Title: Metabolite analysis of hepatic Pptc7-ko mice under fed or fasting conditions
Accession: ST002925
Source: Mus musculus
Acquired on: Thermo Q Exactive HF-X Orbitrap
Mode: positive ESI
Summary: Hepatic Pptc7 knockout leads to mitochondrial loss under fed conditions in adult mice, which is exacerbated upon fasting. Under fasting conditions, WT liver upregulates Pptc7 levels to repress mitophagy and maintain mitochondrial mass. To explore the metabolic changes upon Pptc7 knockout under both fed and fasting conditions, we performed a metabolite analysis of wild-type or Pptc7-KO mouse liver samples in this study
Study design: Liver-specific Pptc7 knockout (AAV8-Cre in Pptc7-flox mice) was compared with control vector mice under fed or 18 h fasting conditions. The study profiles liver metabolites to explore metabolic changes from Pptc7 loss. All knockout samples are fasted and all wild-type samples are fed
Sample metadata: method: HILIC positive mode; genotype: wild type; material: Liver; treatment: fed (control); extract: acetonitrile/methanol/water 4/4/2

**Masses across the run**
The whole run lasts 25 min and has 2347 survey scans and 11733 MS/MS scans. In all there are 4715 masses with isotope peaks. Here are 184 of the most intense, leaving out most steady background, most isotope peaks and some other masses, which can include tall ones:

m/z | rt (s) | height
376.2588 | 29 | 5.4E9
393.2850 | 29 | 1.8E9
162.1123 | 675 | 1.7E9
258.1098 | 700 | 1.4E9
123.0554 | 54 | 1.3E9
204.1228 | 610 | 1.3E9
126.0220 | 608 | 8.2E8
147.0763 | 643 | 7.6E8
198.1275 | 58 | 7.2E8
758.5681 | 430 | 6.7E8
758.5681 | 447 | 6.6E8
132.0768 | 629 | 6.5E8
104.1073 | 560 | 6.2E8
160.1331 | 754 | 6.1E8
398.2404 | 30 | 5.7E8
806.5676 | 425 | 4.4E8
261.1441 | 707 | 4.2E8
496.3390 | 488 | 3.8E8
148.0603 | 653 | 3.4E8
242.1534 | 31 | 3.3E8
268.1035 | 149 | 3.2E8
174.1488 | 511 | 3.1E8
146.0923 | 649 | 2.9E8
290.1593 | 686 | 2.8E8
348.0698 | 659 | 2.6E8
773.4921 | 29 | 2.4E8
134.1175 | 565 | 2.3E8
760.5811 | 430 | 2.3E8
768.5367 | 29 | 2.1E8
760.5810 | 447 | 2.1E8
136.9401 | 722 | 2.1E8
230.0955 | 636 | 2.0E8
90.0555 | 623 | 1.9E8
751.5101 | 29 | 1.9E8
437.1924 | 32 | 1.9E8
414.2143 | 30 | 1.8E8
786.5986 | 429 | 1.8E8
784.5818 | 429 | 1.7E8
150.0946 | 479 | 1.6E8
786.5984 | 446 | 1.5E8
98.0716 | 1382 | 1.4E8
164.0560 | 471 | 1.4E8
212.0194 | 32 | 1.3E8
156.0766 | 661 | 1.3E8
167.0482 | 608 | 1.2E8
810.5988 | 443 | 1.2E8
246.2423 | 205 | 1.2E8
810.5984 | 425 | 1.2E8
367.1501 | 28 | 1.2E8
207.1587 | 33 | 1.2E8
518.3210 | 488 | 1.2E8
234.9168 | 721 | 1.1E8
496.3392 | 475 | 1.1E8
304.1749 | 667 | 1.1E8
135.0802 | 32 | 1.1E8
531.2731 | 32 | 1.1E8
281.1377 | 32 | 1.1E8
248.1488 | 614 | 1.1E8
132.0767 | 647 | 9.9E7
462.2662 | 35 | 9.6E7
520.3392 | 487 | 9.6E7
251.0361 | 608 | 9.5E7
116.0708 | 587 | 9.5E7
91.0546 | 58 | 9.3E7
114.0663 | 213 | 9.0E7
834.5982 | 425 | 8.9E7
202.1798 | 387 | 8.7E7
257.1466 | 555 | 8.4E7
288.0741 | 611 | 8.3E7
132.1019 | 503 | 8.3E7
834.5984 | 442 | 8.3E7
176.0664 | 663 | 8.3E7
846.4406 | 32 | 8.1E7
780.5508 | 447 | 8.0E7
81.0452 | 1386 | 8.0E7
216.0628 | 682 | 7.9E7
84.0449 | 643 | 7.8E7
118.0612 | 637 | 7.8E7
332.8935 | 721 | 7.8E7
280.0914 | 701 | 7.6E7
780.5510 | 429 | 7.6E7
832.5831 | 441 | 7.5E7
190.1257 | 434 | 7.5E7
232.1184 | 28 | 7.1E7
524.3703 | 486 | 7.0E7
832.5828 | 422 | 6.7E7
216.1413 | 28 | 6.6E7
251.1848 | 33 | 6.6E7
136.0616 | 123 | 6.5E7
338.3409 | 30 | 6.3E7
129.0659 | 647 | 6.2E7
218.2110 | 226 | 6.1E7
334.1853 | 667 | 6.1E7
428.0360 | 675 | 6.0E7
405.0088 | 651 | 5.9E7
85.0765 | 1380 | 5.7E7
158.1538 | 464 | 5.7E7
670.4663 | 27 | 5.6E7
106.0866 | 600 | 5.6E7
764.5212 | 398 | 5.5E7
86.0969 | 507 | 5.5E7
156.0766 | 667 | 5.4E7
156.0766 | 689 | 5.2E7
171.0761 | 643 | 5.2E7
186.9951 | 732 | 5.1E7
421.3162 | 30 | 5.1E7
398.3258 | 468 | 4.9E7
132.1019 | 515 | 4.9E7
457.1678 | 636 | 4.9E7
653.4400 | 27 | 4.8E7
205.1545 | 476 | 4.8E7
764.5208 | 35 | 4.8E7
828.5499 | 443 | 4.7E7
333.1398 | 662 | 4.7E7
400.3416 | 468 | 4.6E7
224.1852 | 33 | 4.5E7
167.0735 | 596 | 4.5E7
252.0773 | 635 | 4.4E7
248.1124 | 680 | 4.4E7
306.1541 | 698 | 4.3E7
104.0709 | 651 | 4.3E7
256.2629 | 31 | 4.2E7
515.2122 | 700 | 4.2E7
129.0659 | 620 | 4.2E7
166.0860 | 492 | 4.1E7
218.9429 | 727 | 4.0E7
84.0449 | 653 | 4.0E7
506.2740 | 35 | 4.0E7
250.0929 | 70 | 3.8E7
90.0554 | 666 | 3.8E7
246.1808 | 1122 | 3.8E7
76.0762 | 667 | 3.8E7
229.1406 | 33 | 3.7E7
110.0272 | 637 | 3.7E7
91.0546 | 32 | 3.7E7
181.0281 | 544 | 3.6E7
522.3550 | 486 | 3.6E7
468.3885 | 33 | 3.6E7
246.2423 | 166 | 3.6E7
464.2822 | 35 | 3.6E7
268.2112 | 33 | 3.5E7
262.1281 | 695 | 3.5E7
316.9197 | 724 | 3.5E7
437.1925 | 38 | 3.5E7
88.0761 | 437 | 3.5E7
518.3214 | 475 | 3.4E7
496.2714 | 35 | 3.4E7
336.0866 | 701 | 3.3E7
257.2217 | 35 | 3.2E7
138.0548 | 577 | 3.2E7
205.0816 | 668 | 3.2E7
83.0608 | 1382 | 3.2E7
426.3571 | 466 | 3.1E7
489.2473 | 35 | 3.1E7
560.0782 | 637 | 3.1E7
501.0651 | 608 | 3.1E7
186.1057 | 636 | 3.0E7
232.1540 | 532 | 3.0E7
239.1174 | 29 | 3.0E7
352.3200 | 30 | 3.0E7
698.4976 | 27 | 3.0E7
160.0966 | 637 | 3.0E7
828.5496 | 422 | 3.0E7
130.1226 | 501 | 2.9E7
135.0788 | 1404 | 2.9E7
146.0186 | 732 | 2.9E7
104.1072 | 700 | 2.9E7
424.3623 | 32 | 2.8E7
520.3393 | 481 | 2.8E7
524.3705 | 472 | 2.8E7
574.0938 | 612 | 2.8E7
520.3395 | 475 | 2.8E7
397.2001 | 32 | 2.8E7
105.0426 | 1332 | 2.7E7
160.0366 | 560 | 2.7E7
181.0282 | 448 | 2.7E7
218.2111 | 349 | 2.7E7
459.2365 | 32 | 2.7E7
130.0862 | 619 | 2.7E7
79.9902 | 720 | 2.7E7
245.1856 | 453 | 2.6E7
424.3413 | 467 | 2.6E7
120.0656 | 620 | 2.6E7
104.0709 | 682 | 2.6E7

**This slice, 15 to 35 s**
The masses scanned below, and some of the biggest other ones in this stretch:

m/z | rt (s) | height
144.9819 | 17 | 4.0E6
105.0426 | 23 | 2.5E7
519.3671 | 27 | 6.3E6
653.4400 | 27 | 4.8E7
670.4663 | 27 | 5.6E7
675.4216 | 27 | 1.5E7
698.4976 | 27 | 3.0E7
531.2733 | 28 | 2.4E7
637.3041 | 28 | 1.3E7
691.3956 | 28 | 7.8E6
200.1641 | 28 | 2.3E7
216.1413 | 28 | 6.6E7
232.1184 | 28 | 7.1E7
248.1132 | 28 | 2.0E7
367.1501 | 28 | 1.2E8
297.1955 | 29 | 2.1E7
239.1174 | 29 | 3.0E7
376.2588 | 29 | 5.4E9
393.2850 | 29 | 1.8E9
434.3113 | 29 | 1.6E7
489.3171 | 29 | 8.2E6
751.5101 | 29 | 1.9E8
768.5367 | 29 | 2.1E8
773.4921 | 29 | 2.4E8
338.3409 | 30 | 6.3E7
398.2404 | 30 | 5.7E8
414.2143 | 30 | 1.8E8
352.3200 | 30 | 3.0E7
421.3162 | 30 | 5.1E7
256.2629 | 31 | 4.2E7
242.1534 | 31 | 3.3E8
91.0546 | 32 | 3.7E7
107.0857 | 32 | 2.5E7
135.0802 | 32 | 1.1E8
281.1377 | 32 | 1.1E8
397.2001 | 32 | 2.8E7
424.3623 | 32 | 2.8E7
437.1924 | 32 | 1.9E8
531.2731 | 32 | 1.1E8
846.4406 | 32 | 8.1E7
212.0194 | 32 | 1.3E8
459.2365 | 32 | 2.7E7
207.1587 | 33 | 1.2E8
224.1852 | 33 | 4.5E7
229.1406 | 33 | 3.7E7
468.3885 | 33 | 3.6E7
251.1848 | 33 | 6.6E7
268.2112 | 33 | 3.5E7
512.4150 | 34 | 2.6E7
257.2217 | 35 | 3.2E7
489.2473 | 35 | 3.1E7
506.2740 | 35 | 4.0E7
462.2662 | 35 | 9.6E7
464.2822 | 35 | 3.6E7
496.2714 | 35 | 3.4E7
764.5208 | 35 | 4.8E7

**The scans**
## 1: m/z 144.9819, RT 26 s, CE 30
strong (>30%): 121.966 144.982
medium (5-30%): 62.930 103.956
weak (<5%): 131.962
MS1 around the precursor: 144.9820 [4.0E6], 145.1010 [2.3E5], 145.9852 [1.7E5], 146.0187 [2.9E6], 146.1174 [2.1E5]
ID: Likely inorganic or metal-containing ion. Estimated probability 0.80.

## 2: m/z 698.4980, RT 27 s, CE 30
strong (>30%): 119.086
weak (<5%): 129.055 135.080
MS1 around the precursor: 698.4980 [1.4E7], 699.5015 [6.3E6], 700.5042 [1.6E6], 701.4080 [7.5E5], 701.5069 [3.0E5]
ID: Ranked ion formulas (unconfirmed): C42H68NO7+, score 0.89. Top candidate: [M+H]+ of C42H67NO7. Under C42H68NO7+: assigned ions: 129.055 C6H9O3+, 119.086 C9H11+. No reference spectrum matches.

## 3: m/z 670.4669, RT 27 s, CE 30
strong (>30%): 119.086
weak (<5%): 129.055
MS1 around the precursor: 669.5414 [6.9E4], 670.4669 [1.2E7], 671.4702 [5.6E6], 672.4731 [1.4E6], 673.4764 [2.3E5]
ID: Best ion formula, uncertain: C40H64NO7+. Estimated probability 0.77.
Peak assignments:
  119.086 C9H11+

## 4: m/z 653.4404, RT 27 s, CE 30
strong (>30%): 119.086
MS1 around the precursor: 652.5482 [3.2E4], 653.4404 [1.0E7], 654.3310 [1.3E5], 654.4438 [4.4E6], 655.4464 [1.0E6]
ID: Elutes with scan 3, and the two masses fit one molecule, C40H60O7, as [M+NH4]+ there and [M+H]+ here. The ion is then C40H61O7+.
Peak assignments:
  119.086 C9H11+

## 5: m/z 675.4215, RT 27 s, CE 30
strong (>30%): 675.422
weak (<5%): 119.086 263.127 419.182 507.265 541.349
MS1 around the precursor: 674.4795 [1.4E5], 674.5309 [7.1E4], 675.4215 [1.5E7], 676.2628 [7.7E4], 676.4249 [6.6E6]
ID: Comes out with scan 3, and the two masses fit one molecule, C40H60O7, as [M+NH4]+ there and [M+Na]+ here. So this ion is probably C40H60NaO7+.
Peak assignments:
  119.086 C9H11+
  263.127 C15H19O4+
  419.182 C24H28NaO5+
  541.349 C31H50NaO6+ (loss of C9H10O)
  675.422 C40H60NaO7+ (precursor)

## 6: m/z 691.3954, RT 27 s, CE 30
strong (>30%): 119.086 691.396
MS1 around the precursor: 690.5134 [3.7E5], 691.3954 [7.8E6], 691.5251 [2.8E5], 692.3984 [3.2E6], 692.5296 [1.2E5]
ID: Appears at about the same time as scan 3, and together they fit one molecule, C40H60O7, as [M+NH4]+ there and [M+K]+ here. That would make the ion C40H60KO7+.
Peak assignments:
  119.086 C9H11+
  691.396 C40H60KO7+ (precursor)

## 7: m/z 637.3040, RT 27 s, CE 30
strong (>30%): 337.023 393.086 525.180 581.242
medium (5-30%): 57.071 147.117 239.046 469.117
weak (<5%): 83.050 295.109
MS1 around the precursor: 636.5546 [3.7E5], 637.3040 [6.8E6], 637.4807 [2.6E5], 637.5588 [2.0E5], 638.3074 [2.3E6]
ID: [M+H]+ of C33H50O8P2; best candidate, uncertain: CC(C)(C)c1ccc(OP2(=O)OCC3(CO2)COP(=O)(Oc2ccc(C(C)(C)C)cc2C(C)(C)C)OC3)c(C(C)(C)C)c1. Estimated probability 0.65. Likely class: Organic phosphoric acids and derivatives.
Candidates for C33H50O8P2 [M+H]+, with the chance of each:
  CC(C)(C)c1ccc(OP2(=O)OCC3(CO2)COP(=O)(Oc2ccc(C(C)(C)C)cc2C(C)(C)C)OC3)c(C(C)(C)C)c1 (0.65)
  other (0.35)
Peak assignments:
  57.071 C4H9+
  83.050 C5H7O+
  147.117 C11H15+
  239.046 C11H12O4P+
  295.109 C15H20O4P+
  337.023 C11H15O8P2+
  393.086 C15H23O8P2+
  469.117 C21H27O8P2+ (loss of C12H24)
  525.180 C25H35O8P2+ (loss of C8H16)
  581.242 C29H43O8P2+ (loss of C4H8)

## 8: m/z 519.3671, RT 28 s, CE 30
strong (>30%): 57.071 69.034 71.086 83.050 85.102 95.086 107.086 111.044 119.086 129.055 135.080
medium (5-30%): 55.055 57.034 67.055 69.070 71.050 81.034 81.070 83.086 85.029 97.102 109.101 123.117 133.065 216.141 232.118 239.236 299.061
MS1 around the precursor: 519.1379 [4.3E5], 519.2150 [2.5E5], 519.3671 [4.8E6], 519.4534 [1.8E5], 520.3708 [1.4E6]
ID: Best ion formula, uncertain: C31H51O6+. Estimated probability 0.66.
Peak assignments:
  55.055 C4H7+
  57.034 C3H5O+
  57.071 C4H9+
  67.055 C5H7+
  69.034 C4H5O+
  69.070 C5H9+
  71.050 C4H7O+
  71.086 C5H11+
  81.034 C5H5O+
  81.070 C6H9+
  83.050 C5H7O+
  83.086 C6H11+
  85.029 C4H5O2+
  85.102 C6H13+
  95.086 C7H11+
  97.102 C7H13+
  107.086 C8H11+
  109.101 C8H13+
  111.044 C6H7O2+
  119.086 C9H11+
  123.117 C9H15+
  129.055 C6H9O3+
  133.065 C9H9O+
  135.080 C9H11O+
  239.236 C16H31O+

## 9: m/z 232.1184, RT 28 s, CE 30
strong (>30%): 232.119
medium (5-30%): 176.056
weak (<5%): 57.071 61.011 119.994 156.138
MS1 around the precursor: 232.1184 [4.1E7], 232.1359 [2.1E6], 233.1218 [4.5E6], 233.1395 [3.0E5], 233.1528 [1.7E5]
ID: Best ion formula, uncertain: C11H22NS2+. Estimated probability 0.73.
Peak assignments:
  57.071 C4H9+ (loss of C7H13NS2)
  61.011 C2H5S+ (loss of C9H17NS)
  119.994 C3H6NS2+ (loss of C8H16)
  176.056 C7H14NS2+ (loss of C4H8)
  232.119 C11H22NS2+ (precursor)

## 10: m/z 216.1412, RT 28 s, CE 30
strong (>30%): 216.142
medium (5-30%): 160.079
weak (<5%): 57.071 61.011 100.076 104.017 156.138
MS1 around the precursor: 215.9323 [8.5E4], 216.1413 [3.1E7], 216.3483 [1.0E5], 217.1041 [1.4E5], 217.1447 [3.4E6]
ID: Composition C11H22NOS+; not identified further. Estimated probability 0.99.
Peak assignments:
  57.071 C4H9+ (loss of C7H13NOS)
  61.011 C2H5S+ (loss of C9H17NO)
  100.076 C5H10NO+ (loss of C6H12S)
  104.017 C3H6NOS+ (loss of C8H16)
  156.138 C9H18NO+ (loss of C2H4S)
  160.079 C7H14NOS+ (loss of C4H8)
  216.142 C11H22NOS+ (precursor)

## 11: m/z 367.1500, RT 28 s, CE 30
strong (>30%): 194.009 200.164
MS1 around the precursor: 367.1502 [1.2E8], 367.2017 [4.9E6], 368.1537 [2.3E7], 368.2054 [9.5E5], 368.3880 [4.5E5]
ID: Best ion formula, uncertain: C18H27N2O2S2+. Estimated probability 0.59. Likely class: Benzothiazoles.
Candidates for C18H26N2O2S2 [M+H]+, with the chance of each:
  CC(C)CN(CC(C)C)C(=O)OCCSc1nc2ccccc2s1 (in silico) (0.06)
  CCCCN(CCCC)C(=O)OCCSc1nc2ccccc2s1 (in silico) (0.04)
  other (0.90)
Peak assignments:
  194.009 C9H8NS2+ (loss of C9H19NO2)
  200.164 C11H22NO2+ (loss of C7H5NS2)

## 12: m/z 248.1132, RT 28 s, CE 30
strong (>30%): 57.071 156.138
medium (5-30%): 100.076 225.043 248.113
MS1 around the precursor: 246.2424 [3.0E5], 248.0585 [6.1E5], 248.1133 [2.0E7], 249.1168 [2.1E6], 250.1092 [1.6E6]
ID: Small ions: 100.076 C5H10NO+. No confident formula. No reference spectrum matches.

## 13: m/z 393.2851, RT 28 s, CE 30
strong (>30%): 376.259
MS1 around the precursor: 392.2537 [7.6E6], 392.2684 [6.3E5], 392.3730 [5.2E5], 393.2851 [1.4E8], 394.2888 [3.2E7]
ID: Best ion formula, uncertain: C21H37N4O3+. Estimated probability 0.69.
Candidates for C21H33N3O3 [M+NH4]+, with the chance of each:
  CC(C)(C)C(=O)Nc1cc(NC(=O)C(C)(C)C)cc(NC(=O)C(C)(C)C)c1 (0.41)
  CC(C)(C)C(=O)Nc1ccc(NC(=O)C(C)(C)C)c(NC(=O)C(C)(C)C)c1 (0.04)
  other (0.55)
Peak assignments:
  376.259 C21H34N3O3+ (loss of NH3)

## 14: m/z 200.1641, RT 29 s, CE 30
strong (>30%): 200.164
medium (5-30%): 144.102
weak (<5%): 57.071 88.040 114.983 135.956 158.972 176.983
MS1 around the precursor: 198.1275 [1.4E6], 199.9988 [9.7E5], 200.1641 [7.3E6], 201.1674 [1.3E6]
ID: Appears at about the same time as scan 11, whose fragments include this mass, so it may be a piece formed before the scan. Without that clue: Neutral losses: C4H8 to 144.102. Small ions: 144.102 C7H14NO2+, 88.040 C3H6NO2+. No confident formula. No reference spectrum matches.

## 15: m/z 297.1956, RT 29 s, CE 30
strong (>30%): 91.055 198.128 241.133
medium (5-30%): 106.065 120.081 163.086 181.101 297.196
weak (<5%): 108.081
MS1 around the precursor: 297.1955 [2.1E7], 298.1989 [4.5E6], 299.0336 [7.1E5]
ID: Likely 1,1-dibenzyl-3-tert-butylurea, CC(C)(C)NC(=O)N(Cc1ccccc1)Cc1ccccc1 (C19H24N2O, [M+H]+). Estimated probability 0.78. Likely class: Benzene and substituted derivatives.
Candidates for C19H24N2O [M+H]+, with the chance of each:
  1,1-dibenzyl-3-tert-butylurea, CC(C)(C)NC(=O)N(Cc1ccccc1)Cc1ccccc1 (0.78)
  other (0.22)
Peak assignments:
  91.055 C7H7+ benzyl/tropylium
  106.065 C7H8N+ (loss of C12H17NO)
  120.081 C8H10N+ (loss of C11H15NO)
  163.086 C9H11N2O+ (loss of C10H14)
  181.101 C14H13+ (loss of C5H12N2O)
  198.128 C14H16N+ (loss of C5H9NO)
  241.133 C15H17N2O+ (loss of C4H8)
  297.196 C19H25N2O+ (precursor)

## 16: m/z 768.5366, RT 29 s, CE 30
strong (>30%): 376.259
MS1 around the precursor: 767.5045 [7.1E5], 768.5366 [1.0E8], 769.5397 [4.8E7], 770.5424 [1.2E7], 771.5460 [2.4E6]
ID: Elutes with scan 13, and the two masses fit one molecule, C21H33N3O3, as [M+NH4]+ there and [2M+NH4]+ here. The ion is then C42H70N7O6+.
Peak assignments:
  376.259 C21H34N3O3+

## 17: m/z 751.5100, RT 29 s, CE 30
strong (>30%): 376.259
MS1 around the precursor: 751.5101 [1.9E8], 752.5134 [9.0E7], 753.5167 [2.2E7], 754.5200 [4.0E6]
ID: Appears at about the same time as scan 13, and the two masses fit one molecule, C21H33N3O3, as [M+NH4]+ there and [2M+H]+ here. That would make the ion C42H67N6O6+.
Peak assignments:
  376.259 C21H34N3O3+

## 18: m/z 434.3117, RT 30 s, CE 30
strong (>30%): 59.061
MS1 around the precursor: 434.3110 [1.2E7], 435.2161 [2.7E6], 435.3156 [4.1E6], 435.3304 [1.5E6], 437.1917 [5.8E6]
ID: Best ion formula, uncertain: C23H40N5O3+. This ion alone may not settle the call. Estimated probability 0.76.
Peak assignments:
  59.061 C2H7N2+

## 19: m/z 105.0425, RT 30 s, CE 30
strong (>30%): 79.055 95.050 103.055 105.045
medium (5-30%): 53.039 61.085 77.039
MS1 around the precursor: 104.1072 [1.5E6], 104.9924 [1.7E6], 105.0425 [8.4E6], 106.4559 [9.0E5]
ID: No confident formula. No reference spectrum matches.

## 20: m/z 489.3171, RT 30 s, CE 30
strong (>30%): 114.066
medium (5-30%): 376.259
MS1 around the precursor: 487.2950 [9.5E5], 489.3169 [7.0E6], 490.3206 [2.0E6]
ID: Composition C24H50KO7+; not identified further. This ion alone may not settle the call.

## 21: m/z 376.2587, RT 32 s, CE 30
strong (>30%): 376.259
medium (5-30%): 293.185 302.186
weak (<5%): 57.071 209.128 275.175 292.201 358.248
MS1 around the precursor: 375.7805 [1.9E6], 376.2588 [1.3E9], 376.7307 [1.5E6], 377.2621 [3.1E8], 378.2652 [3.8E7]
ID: Appears at about the same time as scan 13, and together they fit one molecule, C21H33N3O3, as [M+NH4]+ there and [M+H]+ here. The ion is then C21H34N3O3+.
Peak assignments:
  57.071 C4H9+
  209.128 C11H17N2O2+ (loss of C10H17NO)
  275.175 C16H23N2O2+ (loss of C5H11NO)
  292.201 C16H26N3O2+ (loss of C5H8O)
  293.185 C16H25N2O3+ (loss of C5H9N)
  302.186 C17H24N3O2+ (loss of C4H10O)
  358.248 C21H32N3O2+ (loss of H2O)
  376.259 C21H34N3O3+ (precursor)

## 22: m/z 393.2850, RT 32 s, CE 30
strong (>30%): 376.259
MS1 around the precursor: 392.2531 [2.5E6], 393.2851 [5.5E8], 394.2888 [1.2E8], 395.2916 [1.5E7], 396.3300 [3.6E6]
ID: [M+NH4]+ of C21H33N3O3; best candidate, uncertain: CC(C)(C)C(=O)Nc1cc(NC(=O)C(C)(C)C)cc(NC(=O)C(C)(C)C)c1. This ion alone may not settle the call. Estimated probability 0.68.
Peak assignments:
  376.259 C21H34N3O3+ (loss of NH3)

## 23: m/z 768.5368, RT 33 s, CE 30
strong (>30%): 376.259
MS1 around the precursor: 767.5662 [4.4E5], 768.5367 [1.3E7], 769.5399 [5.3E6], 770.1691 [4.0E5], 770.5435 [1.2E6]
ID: Elutes with scan 22, and the two masses fit one molecule, C21H33N3O3, as [M+NH4]+ there and [2M+NH4]+ here. Likely CC(C)(C)C(=O)Nc1cc(NC(=O)C(C)(C)C)cc(NC(=O)C(C)(C)C)c1 (C21H33N3O3, [2M+NH4]+). This ion alone may not settle the call. Estimated probability 0.72.
Peak assignments:
  376.259 C21H34N3O3+

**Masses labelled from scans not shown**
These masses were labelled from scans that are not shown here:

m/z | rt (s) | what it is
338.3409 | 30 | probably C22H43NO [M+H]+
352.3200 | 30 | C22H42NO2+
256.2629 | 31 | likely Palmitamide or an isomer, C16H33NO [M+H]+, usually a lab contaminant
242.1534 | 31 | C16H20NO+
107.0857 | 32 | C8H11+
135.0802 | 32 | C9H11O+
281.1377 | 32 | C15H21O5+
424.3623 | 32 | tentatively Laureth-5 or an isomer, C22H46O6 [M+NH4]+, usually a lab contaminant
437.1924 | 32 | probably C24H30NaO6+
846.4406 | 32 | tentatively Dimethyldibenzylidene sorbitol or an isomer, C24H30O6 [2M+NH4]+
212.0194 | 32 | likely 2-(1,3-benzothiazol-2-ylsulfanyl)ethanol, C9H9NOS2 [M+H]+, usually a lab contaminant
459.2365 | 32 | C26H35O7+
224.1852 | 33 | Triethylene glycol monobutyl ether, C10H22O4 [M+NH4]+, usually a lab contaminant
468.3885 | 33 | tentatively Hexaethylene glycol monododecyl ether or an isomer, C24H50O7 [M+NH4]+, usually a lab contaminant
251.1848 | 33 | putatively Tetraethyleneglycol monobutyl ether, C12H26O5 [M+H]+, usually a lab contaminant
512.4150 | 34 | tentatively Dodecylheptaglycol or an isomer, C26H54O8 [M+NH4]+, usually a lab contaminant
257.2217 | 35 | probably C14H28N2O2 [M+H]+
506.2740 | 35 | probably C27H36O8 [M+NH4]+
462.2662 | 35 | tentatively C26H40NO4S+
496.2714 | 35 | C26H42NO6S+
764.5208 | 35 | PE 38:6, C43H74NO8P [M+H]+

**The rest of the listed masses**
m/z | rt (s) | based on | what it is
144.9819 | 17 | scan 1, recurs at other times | probably an inorganic or metal-containing ion (perhaps background, or a peak's tail)
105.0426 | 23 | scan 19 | no label
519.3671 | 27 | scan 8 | tentatively C31H51O6+
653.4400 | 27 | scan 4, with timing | probably [M+H]+ of the molecule that gives 670.4663 (tentatively C40H60O7)
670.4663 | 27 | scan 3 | tentatively C40H64NO7+, which with 653.4400, 675.4216 and 691.3956 fits [M+NH4]+ of C40H60O7
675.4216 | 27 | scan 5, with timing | probably [M+Na]+ of the molecule that gives 670.4663 (tentatively C40H60O7)
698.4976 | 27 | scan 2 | no label
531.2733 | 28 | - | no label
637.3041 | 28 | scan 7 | tentatively CC(C)(C)c1ccc(OP2(=O)OCC3(CO2)COP(=O)(Oc2ccc(C(C)(C)C)cc2C(C)(C)C)OC3)c(C(C)(C)C)c1, C33H50O8P2 [M+H]+, usually a lab contaminant
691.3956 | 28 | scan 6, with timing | probably [M+K]+ of the molecule that gives 670.4663 (tentatively C40H60O7)
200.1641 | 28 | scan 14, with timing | probably an in-source fragment of the molecule that gives 367.1501 (tentatively C18H27N2O2S2+)
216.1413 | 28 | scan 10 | C11H22NOS+
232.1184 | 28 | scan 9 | tentatively C11H22NS2+
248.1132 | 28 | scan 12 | no label
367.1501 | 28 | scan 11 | tentatively C18H27N2O2S2+
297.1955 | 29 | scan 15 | likely 1,1-dibenzyl-3-tert-butylurea, C19H24N2O [M+H]+
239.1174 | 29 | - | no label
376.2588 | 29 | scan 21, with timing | probably [M+H]+ of the molecule that gives 768.5367 (C21H33N3O3), usually a lab contaminant
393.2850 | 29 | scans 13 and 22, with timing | probably [M+NH4]+ of the molecule that gives 768.5367 (C21H33N3O3), usually a lab contaminant
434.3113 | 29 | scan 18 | tentatively C23H40N5O3+
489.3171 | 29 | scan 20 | probably C24H50KO7+
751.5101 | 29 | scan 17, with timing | probably [2M+H]+ of the molecule that gives 768.5367 (C21H33N3O3), usually a lab contaminant
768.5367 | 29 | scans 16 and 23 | likely CC(C)(C)C(=O)Nc1cc(NC(=O)C(C)(C)C)cc(NC(=O)C(C)(C)C)c1, C21H33N3O3 [2M+NH4]+, usually a lab contaminant
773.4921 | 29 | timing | probably [2M+Na]+ of the molecule that gives 768.5367 (C21H33N3O3), usually a lab contaminant
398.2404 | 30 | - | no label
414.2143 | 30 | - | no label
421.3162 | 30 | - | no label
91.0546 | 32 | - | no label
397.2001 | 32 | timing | probably [M+H-H2O]+ of the molecule that gives 846.4406 (tentatively Dimethyldibenzylidene sorbitol or an isomer)
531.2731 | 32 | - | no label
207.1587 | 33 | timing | probably [M+H]+ of the molecule that gives 224.1852 (Triethylene glycol monobutyl ether), usually a lab contaminant
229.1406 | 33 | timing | probably [M+Na]+ of the molecule that gives 224.1852 (Triethylene glycol monobutyl ether), usually a lab contaminant
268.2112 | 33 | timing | probably [M+NH4]+ of the molecule that gives 251.1848 (putatively Tetraethyleneglycol monobutyl ether), usually a lab contaminant
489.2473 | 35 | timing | probably [M+H]+ of the molecule that gives 506.2740 (C27H36O8)
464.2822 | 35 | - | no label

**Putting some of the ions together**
- At 27 s, 4 masses probably come from one molecule, C40H60O7: 670.4663 [M+NH4]+, 653.4400 [M+H]+, 675.4216 [M+Na]+ and 691.3956 [M+K]+.
- At 29 s, 5 masses probably come from one molecule, likely CC(C)(C)C(=O)Nc1cc(NC(=O)C(C)(C)C)cc(NC(=O)C(C)(C)C)c1 (C21H33N3O3), usually a lab contaminant: 768.5367 [2M+NH4]+, 376.2588 [M+H]+, 393.2850 [M+NH4]+, 751.5101 [2M+H]+ and 773.4921 [2M+Na]+.
- At 32 s, 2 masses probably come from one molecule, tentatively Dimethyldibenzylidene sorbitol or an isomer (C24H30O6): 846.4406 [2M+NH4]+ and 397.2001 [M+H-H2O]+.
- At 33 s, 3 masses probably come from one molecule, Triethylene glycol monobutyl ether (C10H22O4), usually a lab contaminant: 224.1852 [M+NH4]+, 207.1587 [M+H]+ and 229.1406 [M+Na]+.
- At 33 s, 2 masses probably come from one molecule, putatively Tetraethyleneglycol monobutyl ether (C12H26O5), usually a lab contaminant: 251.1848 [M+H]+ and 268.2112 [M+NH4]+.
- At 35 s, 2 masses probably come from one molecule, C27H36O8: 506.2740 [M+NH4]+ and 489.2473 [M+H]+.